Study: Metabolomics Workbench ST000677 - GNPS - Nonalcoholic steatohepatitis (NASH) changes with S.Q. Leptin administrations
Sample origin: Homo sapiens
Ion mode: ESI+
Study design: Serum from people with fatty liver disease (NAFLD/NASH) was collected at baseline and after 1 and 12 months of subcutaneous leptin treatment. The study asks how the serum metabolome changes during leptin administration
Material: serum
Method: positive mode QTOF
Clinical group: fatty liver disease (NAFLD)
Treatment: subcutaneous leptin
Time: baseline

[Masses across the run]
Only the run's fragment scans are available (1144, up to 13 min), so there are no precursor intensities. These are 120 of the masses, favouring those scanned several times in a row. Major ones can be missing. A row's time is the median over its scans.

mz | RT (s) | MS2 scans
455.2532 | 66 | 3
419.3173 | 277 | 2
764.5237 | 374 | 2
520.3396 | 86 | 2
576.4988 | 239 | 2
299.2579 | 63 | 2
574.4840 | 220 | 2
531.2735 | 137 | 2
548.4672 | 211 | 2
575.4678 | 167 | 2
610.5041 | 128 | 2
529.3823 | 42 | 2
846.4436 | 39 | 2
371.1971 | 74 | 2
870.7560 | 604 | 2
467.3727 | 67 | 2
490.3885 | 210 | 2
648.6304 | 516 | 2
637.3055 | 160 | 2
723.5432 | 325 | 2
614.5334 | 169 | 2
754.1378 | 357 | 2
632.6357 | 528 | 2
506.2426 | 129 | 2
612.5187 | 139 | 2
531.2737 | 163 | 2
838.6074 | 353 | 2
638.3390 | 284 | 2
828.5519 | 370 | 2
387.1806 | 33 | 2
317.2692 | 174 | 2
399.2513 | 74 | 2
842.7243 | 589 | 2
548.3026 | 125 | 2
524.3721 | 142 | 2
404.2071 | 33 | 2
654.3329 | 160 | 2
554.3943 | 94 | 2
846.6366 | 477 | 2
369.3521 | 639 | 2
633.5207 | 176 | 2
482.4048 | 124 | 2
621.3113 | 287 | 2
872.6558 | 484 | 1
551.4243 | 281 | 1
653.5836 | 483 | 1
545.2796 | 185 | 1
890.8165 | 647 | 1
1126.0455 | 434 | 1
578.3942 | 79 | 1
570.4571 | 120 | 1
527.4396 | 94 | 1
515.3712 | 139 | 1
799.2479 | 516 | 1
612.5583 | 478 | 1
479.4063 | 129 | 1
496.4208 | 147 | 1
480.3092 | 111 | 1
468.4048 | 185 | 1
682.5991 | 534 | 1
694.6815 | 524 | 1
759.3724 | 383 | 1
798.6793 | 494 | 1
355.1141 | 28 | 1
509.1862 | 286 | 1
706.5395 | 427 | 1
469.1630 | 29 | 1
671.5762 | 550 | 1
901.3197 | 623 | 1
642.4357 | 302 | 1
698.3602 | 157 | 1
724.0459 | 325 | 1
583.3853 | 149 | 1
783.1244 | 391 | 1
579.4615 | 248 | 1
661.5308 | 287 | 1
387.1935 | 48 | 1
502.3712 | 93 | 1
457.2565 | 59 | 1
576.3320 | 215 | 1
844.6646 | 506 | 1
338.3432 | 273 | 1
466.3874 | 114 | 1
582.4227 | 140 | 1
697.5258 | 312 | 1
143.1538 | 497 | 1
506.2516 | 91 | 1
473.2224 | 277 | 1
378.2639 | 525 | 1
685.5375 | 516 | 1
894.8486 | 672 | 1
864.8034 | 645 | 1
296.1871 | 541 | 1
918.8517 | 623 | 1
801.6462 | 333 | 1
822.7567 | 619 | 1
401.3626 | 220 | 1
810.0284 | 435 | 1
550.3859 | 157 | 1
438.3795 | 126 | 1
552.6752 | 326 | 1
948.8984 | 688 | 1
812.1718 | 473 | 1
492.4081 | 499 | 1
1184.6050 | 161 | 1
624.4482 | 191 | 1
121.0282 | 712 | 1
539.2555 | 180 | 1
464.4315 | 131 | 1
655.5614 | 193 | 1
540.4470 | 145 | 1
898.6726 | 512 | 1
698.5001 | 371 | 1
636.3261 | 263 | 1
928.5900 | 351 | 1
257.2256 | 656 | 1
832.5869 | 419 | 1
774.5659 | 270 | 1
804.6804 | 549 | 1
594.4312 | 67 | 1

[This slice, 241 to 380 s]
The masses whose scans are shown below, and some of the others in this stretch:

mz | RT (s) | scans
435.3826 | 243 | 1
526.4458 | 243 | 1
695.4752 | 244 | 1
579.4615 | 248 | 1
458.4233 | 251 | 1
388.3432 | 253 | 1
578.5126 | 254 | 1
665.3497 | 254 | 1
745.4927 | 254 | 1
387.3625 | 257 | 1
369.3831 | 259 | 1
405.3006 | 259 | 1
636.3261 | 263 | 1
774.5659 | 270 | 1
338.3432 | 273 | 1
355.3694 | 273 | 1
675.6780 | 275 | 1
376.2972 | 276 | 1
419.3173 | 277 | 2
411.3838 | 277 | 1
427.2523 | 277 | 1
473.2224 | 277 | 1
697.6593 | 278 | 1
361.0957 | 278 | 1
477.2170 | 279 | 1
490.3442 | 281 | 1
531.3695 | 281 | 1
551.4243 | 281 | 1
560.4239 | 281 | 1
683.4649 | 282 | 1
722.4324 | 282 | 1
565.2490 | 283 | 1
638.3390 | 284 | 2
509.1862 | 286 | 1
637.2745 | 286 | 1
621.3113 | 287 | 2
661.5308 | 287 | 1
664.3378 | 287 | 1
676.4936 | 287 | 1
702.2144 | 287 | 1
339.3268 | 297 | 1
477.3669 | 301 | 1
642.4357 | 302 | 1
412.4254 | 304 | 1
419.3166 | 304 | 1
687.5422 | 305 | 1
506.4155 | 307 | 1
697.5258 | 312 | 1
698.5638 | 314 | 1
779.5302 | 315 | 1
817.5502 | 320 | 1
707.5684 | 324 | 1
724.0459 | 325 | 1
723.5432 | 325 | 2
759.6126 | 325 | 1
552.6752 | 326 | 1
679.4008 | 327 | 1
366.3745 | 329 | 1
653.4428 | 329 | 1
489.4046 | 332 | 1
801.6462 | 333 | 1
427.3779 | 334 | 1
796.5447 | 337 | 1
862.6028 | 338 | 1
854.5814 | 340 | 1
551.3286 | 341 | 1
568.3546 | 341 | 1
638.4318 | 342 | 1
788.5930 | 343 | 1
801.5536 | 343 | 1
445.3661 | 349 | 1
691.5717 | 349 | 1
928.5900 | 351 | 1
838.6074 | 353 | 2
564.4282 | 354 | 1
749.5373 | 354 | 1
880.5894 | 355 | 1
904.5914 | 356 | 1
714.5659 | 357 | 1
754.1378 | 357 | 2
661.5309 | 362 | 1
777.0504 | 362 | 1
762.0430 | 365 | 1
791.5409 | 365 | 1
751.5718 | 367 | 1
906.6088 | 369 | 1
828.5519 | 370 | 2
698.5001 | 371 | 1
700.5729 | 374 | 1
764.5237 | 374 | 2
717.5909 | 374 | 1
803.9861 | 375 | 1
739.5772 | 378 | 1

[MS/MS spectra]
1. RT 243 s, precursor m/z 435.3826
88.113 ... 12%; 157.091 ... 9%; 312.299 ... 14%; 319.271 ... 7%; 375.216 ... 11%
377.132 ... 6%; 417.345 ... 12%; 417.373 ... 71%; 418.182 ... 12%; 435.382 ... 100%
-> Tentative composition C28H51O3+.
Peak assignments: 417.373 C28H49O2+ (loss of H2O); 435.382 C28H51O3+ precursor

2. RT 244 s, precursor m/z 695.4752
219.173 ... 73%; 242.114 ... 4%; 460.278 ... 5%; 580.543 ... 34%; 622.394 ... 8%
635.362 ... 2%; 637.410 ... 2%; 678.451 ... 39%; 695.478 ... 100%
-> Tentative composition C40H63N4O6+.
Peak assignments: 242.114 C10H16N3O4+; 460.278 C25H38N3O5+; 622.394 C37H54N2O6+•; 678.451 C40H60N3O6+ (loss of NH3); 695.478 C40H63N4O6+ precursor

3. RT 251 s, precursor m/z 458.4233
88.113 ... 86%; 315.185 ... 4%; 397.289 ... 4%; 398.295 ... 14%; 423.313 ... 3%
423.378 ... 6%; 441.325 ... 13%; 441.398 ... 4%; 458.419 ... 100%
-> Fragments with one fitting formula: 88.113 C5H14N+. Ranked ion formulas (unconfirmed): C27H56NO4+ 0.43. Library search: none.

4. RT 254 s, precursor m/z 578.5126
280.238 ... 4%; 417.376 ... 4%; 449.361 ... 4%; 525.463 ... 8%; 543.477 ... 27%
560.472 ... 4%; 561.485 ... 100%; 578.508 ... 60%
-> Neutral losses: NH3 to 561.485. Ranked ion formulas (unconfirmed): C36H68NO4+ 0.56. If right, neutral C36H64O4, [M+NH4]+. Assuming C36H68NO4+: fragments: 561.485 C36H65O4+, 543.477 C36H63O3+, 525.463 C36H61O2+. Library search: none.

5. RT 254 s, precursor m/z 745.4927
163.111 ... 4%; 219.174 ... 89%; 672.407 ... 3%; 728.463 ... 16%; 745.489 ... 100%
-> [M+NH4]+ of C44H61N3O6; best candidate, uncertain: CC(C)(C)c1cc(Cn2c(=O)n(Cc3cc(C(C)(C)C)c(O)c(C(C)(C)C)c3)c(=O)n(Cc3cc(C(C)(C)C)c(O)c(C(C)(C)C)c3)c2=O)ccc1O. Class: Benzene and substituted derivatives.
Peak assignments: 163.111 C11H15O+; 219.174 C15H23O+; 728.463 C44H62N3O6+ (loss of NH3); 745.489 C44H65N4O6+ precursor
Possible structures for C44H61N3O6 [M+NH4]+ (probability): CC(C)(C)c1cc(Cn2c(=O)n(Cc3cc(C(C)(C)C)c(O)c(C(C)(C)C)c3)c(=O)n(Cc3cc(C(C)(C)C)c(O)c(C(C)(C)C)c3)c2=O)ccc1O: 0.67; not listed: 0.33

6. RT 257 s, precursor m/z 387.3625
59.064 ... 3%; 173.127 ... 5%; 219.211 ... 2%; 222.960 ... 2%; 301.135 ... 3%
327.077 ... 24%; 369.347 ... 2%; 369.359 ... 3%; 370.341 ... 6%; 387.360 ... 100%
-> Tentative composition C27H47O+.

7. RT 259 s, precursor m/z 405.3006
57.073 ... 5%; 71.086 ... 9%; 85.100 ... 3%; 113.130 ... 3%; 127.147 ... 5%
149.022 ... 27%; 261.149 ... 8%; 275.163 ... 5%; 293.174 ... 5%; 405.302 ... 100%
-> Fragments with one fitting formula: 127.147 C9H19+, 85.100 C6H13+. No formula scored well. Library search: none.

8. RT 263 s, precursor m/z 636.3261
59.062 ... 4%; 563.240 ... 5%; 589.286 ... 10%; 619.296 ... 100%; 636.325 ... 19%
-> Neutral losses: NH3 to 619.296. Ranked ion formulas (unconfirmed): C36H44F2N3O5+ 0.11. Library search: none.

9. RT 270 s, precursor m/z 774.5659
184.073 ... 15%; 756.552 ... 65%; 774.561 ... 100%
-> Likely the lipid PC 34:2;O (C42H80NO9P, [M+H]+).
Peak assignments: 184.073 C5H15NO4P+; 756.552 C42H79NO8P+ (loss of H2O); 774.561 C42H81NO9P+ precursor

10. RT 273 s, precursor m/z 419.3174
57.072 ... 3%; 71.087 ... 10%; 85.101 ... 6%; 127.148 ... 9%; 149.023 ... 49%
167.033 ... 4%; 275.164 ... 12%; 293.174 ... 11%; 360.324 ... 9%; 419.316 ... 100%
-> Likely Diisononyl phthalate, CC(C)CCCCCCOC(=O)c1ccccc1C(=O)OCCCCCCC(C)C or a close isomer (C26H42O4, [M+H]+). Class: Benzene and substituted derivatives.
Peak assignments: 85.101 C6H13+; 127.148 C9H19+; 149.023 C8H5O3+; 167.033 C8H7O4+; 275.164 C17H23O3+; 293.174 C17H25O4+; 419.316 C26H43O4+ precursor

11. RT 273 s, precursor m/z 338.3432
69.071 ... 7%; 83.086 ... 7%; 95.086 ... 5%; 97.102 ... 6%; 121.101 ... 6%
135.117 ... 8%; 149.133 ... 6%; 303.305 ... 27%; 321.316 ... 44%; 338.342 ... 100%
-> C22H43NO, seen as [M+H]+: FA 22:1 amide. Compound class: fatty acid amide.
Peak assignments: 83.086 C6H11+; 95.086 C7H11+; 97.102 C7H13+; 121.101 C9H13+; 135.117 C10H15+; 149.133 C11H17+; 303.305 C22H39+ (loss of H2O + NH3); 321.316 C22H41O+ (loss of NH3); 338.342 C22H44NO+ precursor

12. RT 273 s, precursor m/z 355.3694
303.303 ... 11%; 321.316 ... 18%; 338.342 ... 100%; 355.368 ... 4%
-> Comes out with scan 11, and the two masses fit one molecule, C22H43NO, as [M+H]+ there and [M+NH4]+ here. That would make the ion C22H47N2O+.
Peak assignments: 338.342 C22H44NO+ (loss of NH3); 355.368 C22H47N2O+ precursor

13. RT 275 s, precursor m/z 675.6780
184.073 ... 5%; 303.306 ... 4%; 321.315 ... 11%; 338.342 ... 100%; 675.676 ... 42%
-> Elutes with scan 11, and together they fit one molecule, C22H43NO, as [M+H]+ there and [2M+H]+ here. So this ion is probably C44H87N2O2+.
Peak assignments: 303.306 C22H39+; 321.315 C22H41O+; 338.342 C22H44NO+; 675.676 C44H87N2O2+ precursor

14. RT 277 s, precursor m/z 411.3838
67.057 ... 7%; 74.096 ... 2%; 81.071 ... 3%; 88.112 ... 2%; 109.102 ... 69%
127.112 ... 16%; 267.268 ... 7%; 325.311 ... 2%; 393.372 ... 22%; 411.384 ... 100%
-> Composition C26H51O3+; not identified further. Class: Fatty Acyls.
Peak assignments: 109.102 C8H13+; 127.112 C8H15O+; 267.268 C18H35O+; 393.372 C26H49O2+ (loss of H2O); 411.384 C26H51O3+ precursor

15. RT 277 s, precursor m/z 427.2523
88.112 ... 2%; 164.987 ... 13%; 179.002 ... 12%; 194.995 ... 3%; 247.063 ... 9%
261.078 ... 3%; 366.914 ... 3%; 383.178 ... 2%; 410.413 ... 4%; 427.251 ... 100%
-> Fragments with one fitting formula: 88.112 C5H14N+. No formula scored well. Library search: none.

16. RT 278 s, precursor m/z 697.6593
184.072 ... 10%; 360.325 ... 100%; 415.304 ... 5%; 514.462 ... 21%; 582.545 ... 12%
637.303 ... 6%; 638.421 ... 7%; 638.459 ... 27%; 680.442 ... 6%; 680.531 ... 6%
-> Appears at about the same time as scan 11, and the two masses fit one molecule, C22H43NO, as [M+H]+ there and [2M+Na]+ here. So this ion is probably C44H86N2NaO2+.

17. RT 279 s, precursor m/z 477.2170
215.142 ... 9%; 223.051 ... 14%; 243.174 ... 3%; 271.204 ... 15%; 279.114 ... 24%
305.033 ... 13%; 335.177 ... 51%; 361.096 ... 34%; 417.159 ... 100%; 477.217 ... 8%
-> Ranked ion formulas (unconfirmed): C31H29N2O3+ 0.19. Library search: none.

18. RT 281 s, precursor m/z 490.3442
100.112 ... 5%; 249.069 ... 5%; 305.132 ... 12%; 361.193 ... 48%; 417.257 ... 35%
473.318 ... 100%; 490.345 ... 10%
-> Tentative composition C29H49NO3P+.
Peak assignments: 361.193 C21H30O3P+; 417.257 C25H38O3P+ (loss of C4H11N); 473.318 C29H46O3P+ (loss of NH3); 490.345 C29H49NO3P+ precursor

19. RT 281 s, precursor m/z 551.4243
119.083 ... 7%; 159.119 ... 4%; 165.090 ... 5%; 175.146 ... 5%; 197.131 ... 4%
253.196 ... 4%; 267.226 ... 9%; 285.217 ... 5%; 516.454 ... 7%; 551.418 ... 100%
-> No formula scored well. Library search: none.

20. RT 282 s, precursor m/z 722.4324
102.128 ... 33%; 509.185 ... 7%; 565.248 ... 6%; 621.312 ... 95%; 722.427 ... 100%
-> Fragments with one fitting formula: 102.128 C6H16N+. Ranked ion formulas (unconfirmed): C35H64NO14+ 0.38. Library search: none.

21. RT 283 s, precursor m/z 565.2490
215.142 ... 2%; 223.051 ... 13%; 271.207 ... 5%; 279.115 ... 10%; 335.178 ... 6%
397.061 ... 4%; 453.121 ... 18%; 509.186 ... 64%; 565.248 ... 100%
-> Tentative composition C29H43O7P2+.
Peak assignments: 223.051 C11H12O3P+; 271.207 C19H27O+; 397.061 C17H19O7P2+; 453.121 C21H27O7P2+; 509.186 C25H35O7P2+ (loss of C4H8); 565.248 C29H43O7P2+ precursor

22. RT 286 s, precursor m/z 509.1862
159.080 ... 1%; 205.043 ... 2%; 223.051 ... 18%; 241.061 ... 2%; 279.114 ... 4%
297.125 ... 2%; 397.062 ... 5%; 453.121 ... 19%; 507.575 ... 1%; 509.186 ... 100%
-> Likely metal adduct ion.

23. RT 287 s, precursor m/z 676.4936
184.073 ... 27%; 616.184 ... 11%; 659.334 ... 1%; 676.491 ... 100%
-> Ion C36H71NO8P+, likely [M+H]+ of C36H70NO8P; structure open.
Peak assignments: 184.073 C5H15NO4P+; 676.491 C36H71NO8P+ precursor

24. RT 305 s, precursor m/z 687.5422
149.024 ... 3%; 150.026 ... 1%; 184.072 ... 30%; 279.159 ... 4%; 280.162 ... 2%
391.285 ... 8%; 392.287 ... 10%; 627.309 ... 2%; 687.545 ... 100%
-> [M+H]+ of SM 33:2;O2, C38H75N2O6P (rule-based lipid annotation).
Peak assignments: 149.024 C8H5O3+; 184.072 C5H15NO4P+; 687.545 C38H76N2O6P+ precursor

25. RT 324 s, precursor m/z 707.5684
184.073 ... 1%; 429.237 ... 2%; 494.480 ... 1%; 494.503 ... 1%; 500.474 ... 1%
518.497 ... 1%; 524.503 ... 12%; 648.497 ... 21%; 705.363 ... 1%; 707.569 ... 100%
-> Ranked ion formulas (unconfirmed): C38H80N2O7P+ 0.15. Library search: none.

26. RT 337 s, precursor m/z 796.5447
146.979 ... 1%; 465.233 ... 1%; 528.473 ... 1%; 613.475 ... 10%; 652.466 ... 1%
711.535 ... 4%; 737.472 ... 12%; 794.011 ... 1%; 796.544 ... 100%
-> Lipid PC 34:2;O (C42H80NO9P, [M+Na]+); chains and positions are not fixed.
Peak assignments: 528.473 C33H63NNaO2+; 613.475 C39H66O3P+; 737.472 C39H71NaO9P+ (loss of C3H9N); 796.544 C42H80NNaO9P+ precursor

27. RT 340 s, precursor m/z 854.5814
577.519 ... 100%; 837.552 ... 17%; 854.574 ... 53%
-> Ion C43H85NO13P+, likely [M+NH4]+ of C43H81O13P; structure open. Class: Glycerophospholipids.
Peak assignments: 577.519 C37H69O4+; 837.552 C43H82O13P+ (loss of NH3); 854.574 C43H85NO13P+ precursor

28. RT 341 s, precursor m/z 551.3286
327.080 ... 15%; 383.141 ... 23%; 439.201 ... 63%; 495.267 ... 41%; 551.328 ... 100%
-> [M+H]+ of C34H47O4P; best candidate, uncertain: bis(2,4-ditert-butylphenyl) phenyl phosphate, CC(C)(C)c1ccc(OP(=O)(Oc2ccccc2)Oc2ccc(C(C)(C)C)cc2C(C)(C)C)c(C(C)(C)C)c1. Class: Organic phosphoric acids and derivatives.
Peak assignments: 383.141 C22H24O4P+; 439.201 C26H32O4P+; 495.267 C30H40O4P+ (loss of C4H8); 551.328 C34H48O4P+ precursor
Possible structures for C34H47O4P [M+H]+ (probability): bis(2,4-ditert-butylphenyl) phenyl phosphate, CC(C)(C)c1ccc(OP(=O)(Oc2ccccc2)Oc2ccc(C(C)(C)C)cc2C(C)(C)C)c(C(C)(C)C)c1: 0.55; not listed: 0.45

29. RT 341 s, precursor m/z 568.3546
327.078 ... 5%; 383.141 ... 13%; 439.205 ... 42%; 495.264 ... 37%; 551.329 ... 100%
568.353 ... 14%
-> Comes out with scan 28, and the two masses fit one molecule, C34H47O4P, as [M+H]+ there and [M+NH4]+ here. The ion is then C34H51NO4P+.
Peak assignments: 327.078 C18H16O4P+; 383.141 C22H24O4P+; 439.205 C26H32O4P+; 495.264 C30H40O4P+ (loss of C4H11N); 551.329 C34H48O4P+ (loss of NH3); 568.353 C34H51NO4P+ precursor
Possible structures for C34H47O4P [M+NH4]+ (probability): bis(2,4-ditert-butylphenyl) phenyl phosphate, CC(C)(C)c1ccc(OP(=O)(Oc2ccccc2)Oc2ccc(C(C)(C)C)cc2C(C)(C)C)c(C(C)(C)C)c1: 0.22; CC(C)(C)c1ccc(OP(=O)(Oc2ccc(C(C)(C)C)cc2)Oc2ccc(C(C)(C)C)cc2C(C)(C)C)cc1 (in silico): 0.12; not listed: 0.66

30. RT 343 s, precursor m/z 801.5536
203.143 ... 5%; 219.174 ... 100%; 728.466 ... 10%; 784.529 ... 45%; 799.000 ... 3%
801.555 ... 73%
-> [M+NH4]+ of C48H69N3O6; best candidate, uncertain: Irganox 3114, CC(C)(C)c1cc(Cn2c(=O)n(Cc3cc(C(C)(C)C)c(O)c(C(C)(C)C)c3)c(=O)n(Cc3cc(C(C)(C)C)c(O)c(C(C)(C)C)c3)c2=O)cc(C(C)(C)C)c1O. Class: Benzene and substituted derivatives.
Peak assignments: 203.143 C14H19O+; 219.174 C15H23O+; 728.466 C44H62N3O6+ (loss of C4H11N); 784.529 C48H70N3O6+ (loss of NH3); 801.555 C48H73N4O6+ precursor
Possible structures for C48H69N3O6 [M+NH4]+ (probability): Irganox 3114, CC(C)(C)c1cc(Cn2c(=O)n(Cc3cc(C(C)(C)C)c(O)c(C(C)(C)C)c3)c(=O)n(Cc3cc(C(C)(C)C)c(O)c(C(C)(C)C)c3)c2=O)cc(C(C)(C)C)c1O: 0.66; not listed: 0.34

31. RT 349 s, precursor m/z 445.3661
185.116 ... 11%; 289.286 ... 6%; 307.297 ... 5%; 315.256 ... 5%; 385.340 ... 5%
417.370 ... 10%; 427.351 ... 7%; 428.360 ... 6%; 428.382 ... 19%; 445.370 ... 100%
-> Neutral losses: CO to 417.370. No formula scored well. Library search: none.

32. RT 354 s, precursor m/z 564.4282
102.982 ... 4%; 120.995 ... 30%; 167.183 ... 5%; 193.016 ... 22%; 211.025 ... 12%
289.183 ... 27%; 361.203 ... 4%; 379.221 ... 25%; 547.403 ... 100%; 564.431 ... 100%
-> [M+NH4]+ of C30H58O6S; a weak lead is Propanoic acid, 3,3'-sulfonylbis-, didodecyl ester, CCCCCCCCCCCCOC(=O)CCS(=O)(=O)CCC(=O)OCCCCCCCCCCCC or something close to it.
Peak assignments: 120.995 C3H5O3S+; 193.016 C6H9O5S+; 289.183 C15H29O3S+; 547.403 C30H59O6S+ (loss of NH3); 564.431 C30H62NO6S+ precursor

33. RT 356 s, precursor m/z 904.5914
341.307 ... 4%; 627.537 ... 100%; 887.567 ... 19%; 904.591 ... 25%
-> Composition C47H87NO13P+; not identified further.
Peak assignments: 341.307 C21H41O3+; 887.567 C47H84O13P+ (loss of NH3); 904.591 C47H87NO13P+ precursor

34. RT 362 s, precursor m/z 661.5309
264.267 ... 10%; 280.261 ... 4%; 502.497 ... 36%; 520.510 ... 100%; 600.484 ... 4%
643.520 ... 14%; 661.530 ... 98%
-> Likely the lipid PE-Cer 34:1;O2 (C36H73N2O6P, [M+H]+).
Peak assignments: 264.267 C18H34N+; 502.497 C34H64NO+; 520.510 C34H66NO2+; 643.520 C36H72N2O5P+ (loss of H2O); 661.530 C36H74N2O6P+ precursor

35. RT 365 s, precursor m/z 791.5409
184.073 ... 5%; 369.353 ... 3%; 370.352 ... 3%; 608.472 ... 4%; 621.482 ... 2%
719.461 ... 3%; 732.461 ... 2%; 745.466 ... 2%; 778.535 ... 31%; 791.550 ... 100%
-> Tentative composition C43H78NNaO8P+.

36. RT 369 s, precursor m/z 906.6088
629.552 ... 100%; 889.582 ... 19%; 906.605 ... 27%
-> Composition C47H89NO13P+; not identified further. Class: Glycerophospholipids.
Peak assignments: 889.582 C47H86O13P+ (loss of NH3); 906.605 C47H89NO13P+ precursor

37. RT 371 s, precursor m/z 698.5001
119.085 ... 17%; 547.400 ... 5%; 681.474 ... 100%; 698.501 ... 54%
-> Tentative composition C42H68NO7+.
Peak assignments: 119.085 C9H11+; 547.400 C33H55O6+; 681.474 C42H65O7+ (loss of NH3); 698.501 C42H68NO7+ precursor
Possible structures for C42H64O7 [M+NH4]+ (probability): CCCCCCCCCCCCCCCCCC(=O)OCC(O)C1OC(c2ccc(C)c(C)c2)OC2COC(c3ccc(C)c(C)c3)OC21: 0.14; not listed: 0.86

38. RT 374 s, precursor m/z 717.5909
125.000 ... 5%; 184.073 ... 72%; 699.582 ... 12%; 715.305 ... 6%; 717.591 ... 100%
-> Lipid: SM 35:1;O2 (C40H81N2O6P, [M+H]+).
Peak assignments: 125.000 C2H6O4P+; 184.073 C5H15NO4P+; 699.582 C40H80N2O5P+ (loss of H2O); 717.591 C40H82N2O6P+ precursor

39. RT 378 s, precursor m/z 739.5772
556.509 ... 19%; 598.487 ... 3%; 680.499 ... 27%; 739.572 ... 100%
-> Appears at about the same time as scan 38, and the two masses fit one molecule, C40H81N2O6P, as [M+H]+ there and [M+Na]+ here. That would make the ion C40H81N2NaO6P+.
Peak assignments: 680.499 C37H72NNaO6P+ (loss of C3H9N); 739.572 C40H81N2NaO6P+ precursor

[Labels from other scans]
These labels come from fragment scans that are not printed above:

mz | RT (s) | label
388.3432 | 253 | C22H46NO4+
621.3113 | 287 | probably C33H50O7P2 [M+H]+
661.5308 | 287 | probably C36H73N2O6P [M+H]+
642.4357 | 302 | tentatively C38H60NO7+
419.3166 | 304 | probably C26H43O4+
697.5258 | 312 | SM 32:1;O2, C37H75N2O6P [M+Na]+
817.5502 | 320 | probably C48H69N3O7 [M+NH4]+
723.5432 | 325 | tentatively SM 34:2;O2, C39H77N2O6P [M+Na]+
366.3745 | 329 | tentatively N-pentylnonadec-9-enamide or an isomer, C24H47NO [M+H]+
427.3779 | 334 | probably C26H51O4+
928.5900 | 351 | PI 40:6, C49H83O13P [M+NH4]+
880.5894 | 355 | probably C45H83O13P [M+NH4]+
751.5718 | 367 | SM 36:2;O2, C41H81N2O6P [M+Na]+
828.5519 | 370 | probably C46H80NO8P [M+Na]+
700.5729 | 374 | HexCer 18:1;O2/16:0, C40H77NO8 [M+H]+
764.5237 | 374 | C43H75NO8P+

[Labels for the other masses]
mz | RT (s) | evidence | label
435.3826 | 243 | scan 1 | tentatively C28H51O3+
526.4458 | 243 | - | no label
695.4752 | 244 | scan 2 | tentatively C40H63N4O6+
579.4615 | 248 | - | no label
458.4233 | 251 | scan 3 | no label
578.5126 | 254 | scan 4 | no label
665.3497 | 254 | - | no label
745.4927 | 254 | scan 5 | tentatively CC(C)(C)c1cc(Cn2c(=O)n(Cc3cc(C(C)(C)C)c(O)c(C(C)(C)C)c3)c(=O)n(Cc3cc(C(C)(C)C)c(O)c(C(C)(C)C)c3)c2=O)ccc1O, C44H61N3O6 [M+NH4]+, usually a lab contaminant
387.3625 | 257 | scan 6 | tentatively C27H47O+
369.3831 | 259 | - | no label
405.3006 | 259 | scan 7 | no label
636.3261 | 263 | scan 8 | no label
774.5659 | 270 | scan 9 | likely PC 34:2;O, C42H80NO9P [M+H]+
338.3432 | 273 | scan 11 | putatively FA 22:1 amide, C22H43NO [M+H]+, usually a lab contaminant
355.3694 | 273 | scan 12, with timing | probably [M+NH4]+ of the molecule that gives 338.3432 (putatively FA 22:1 amide), usually a lab contaminant
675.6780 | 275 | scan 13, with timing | probably [2M+H]+ of the molecule that gives 338.3432 (putatively FA 22:1 amide), usually a lab contaminant
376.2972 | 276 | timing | probably [M+K]+ of the molecule that gives 338.3432 (putatively FA 22:1 amide), usually a lab contaminant
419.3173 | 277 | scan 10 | likely Diisononyl phthalate or an isomer, C26H42O4 [M+H]+, usually a lab contaminant
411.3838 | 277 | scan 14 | C26H51O3+
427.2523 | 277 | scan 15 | no label
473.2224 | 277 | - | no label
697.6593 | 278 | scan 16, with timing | probably [2M+Na]+ of the molecule that gives 338.3432 (putatively FA 22:1 amide), usually a lab contaminant
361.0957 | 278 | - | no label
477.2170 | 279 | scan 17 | no label
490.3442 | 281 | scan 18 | tentatively C29H49NO3P+
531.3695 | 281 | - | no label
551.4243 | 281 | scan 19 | no label
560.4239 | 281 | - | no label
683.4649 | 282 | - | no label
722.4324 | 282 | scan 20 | no label
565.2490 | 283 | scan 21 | tentatively C29H43O7P2+
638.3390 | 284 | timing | probably [M+NH4]+ of the molecule that gives 621.3113 (C33H50O7P2)
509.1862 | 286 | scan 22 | probably a metal adduct ion
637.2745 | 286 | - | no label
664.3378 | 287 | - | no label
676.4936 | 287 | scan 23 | probably C36H70NO8P [M+H]+
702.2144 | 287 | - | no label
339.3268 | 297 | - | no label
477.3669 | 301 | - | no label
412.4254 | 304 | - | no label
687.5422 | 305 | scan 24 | SM 33:2;O2, C38H75N2O6P [M+H]+
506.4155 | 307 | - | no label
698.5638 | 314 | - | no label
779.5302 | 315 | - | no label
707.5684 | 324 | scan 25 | no label
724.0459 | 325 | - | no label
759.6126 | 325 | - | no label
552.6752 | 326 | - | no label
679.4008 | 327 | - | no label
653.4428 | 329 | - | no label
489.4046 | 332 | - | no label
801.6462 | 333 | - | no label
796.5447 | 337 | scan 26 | PC 34:2;O, C42H80NO9P [M+Na]+
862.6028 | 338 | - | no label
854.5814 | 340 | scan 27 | probably C43H81O13P [M+NH4]+
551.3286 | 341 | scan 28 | tentatively bis(2,4-ditert-butylphenyl) phenyl phosphate, C34H47O4P [M+H]+, usually a lab contaminant
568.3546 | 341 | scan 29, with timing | probably [M+NH4]+ of the molecule that gives 551.3286 (tentatively bis(2,4-ditert-butylphenyl) phenyl phosphate), usually a lab contaminant
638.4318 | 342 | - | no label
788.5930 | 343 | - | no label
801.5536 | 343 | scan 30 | tentatively Irganox 3114, C48H69N3O6 [M+NH4]+, usually a lab contaminant
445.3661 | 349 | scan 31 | no label
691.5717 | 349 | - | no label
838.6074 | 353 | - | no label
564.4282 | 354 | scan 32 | tentatively Propanoic acid, 3,3'-sulfonylbis-, didodecyl ester or an isomer, C30H58O6S [M+NH4]+, usually a lab contaminant
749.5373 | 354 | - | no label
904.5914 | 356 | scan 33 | C47H87NO13P+
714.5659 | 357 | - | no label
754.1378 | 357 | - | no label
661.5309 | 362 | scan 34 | likely PE-Cer 34:1;O2, C36H73N2O6P [M+H]+
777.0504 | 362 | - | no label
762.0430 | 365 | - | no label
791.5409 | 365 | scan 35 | perhaps an isotope peak of C43H78NNaO8P+
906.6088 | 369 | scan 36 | C47H89NO13P+
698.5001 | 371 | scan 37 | tentatively C42H68NO7+
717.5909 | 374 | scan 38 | SM 35:1;O2, C40H81N2O6P [M+H]+
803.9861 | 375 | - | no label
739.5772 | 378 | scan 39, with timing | probably [M+Na]+ of the molecule that gives 717.5909 (SM 35:1;O2)

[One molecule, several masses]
- At 273 s, 5 masses probably come from one molecule, putatively FA 22:1 amide (C22H43NO), usually a lab contaminant: 338.3432 [M+H]+, 355.3694 [M+NH4]+, 376.2972 [M+K]+, 675.6780 [2M+H]+ and 697.6593 [2M+Na]+.
- At 287 s, 2 masses probably come from one molecule, C33H50O7P2: 621.3113 [M+H]+ and 638.3390 [M+NH4]+.
- At 341 s, 2 masses probably come from one molecule, tentatively bis(2,4-ditert-butylphenyl) phenyl phosphate (C34H47O4P), usually a lab contaminant: 551.3286 [M+H]+ and 568.3546 [M+NH4]+.
- At 374 s, 2 masses probably come from one molecule, SM 35:1;O2 (C40H81N2O6P): 717.5909 [M+H]+ and 739.5772 [M+Na]+.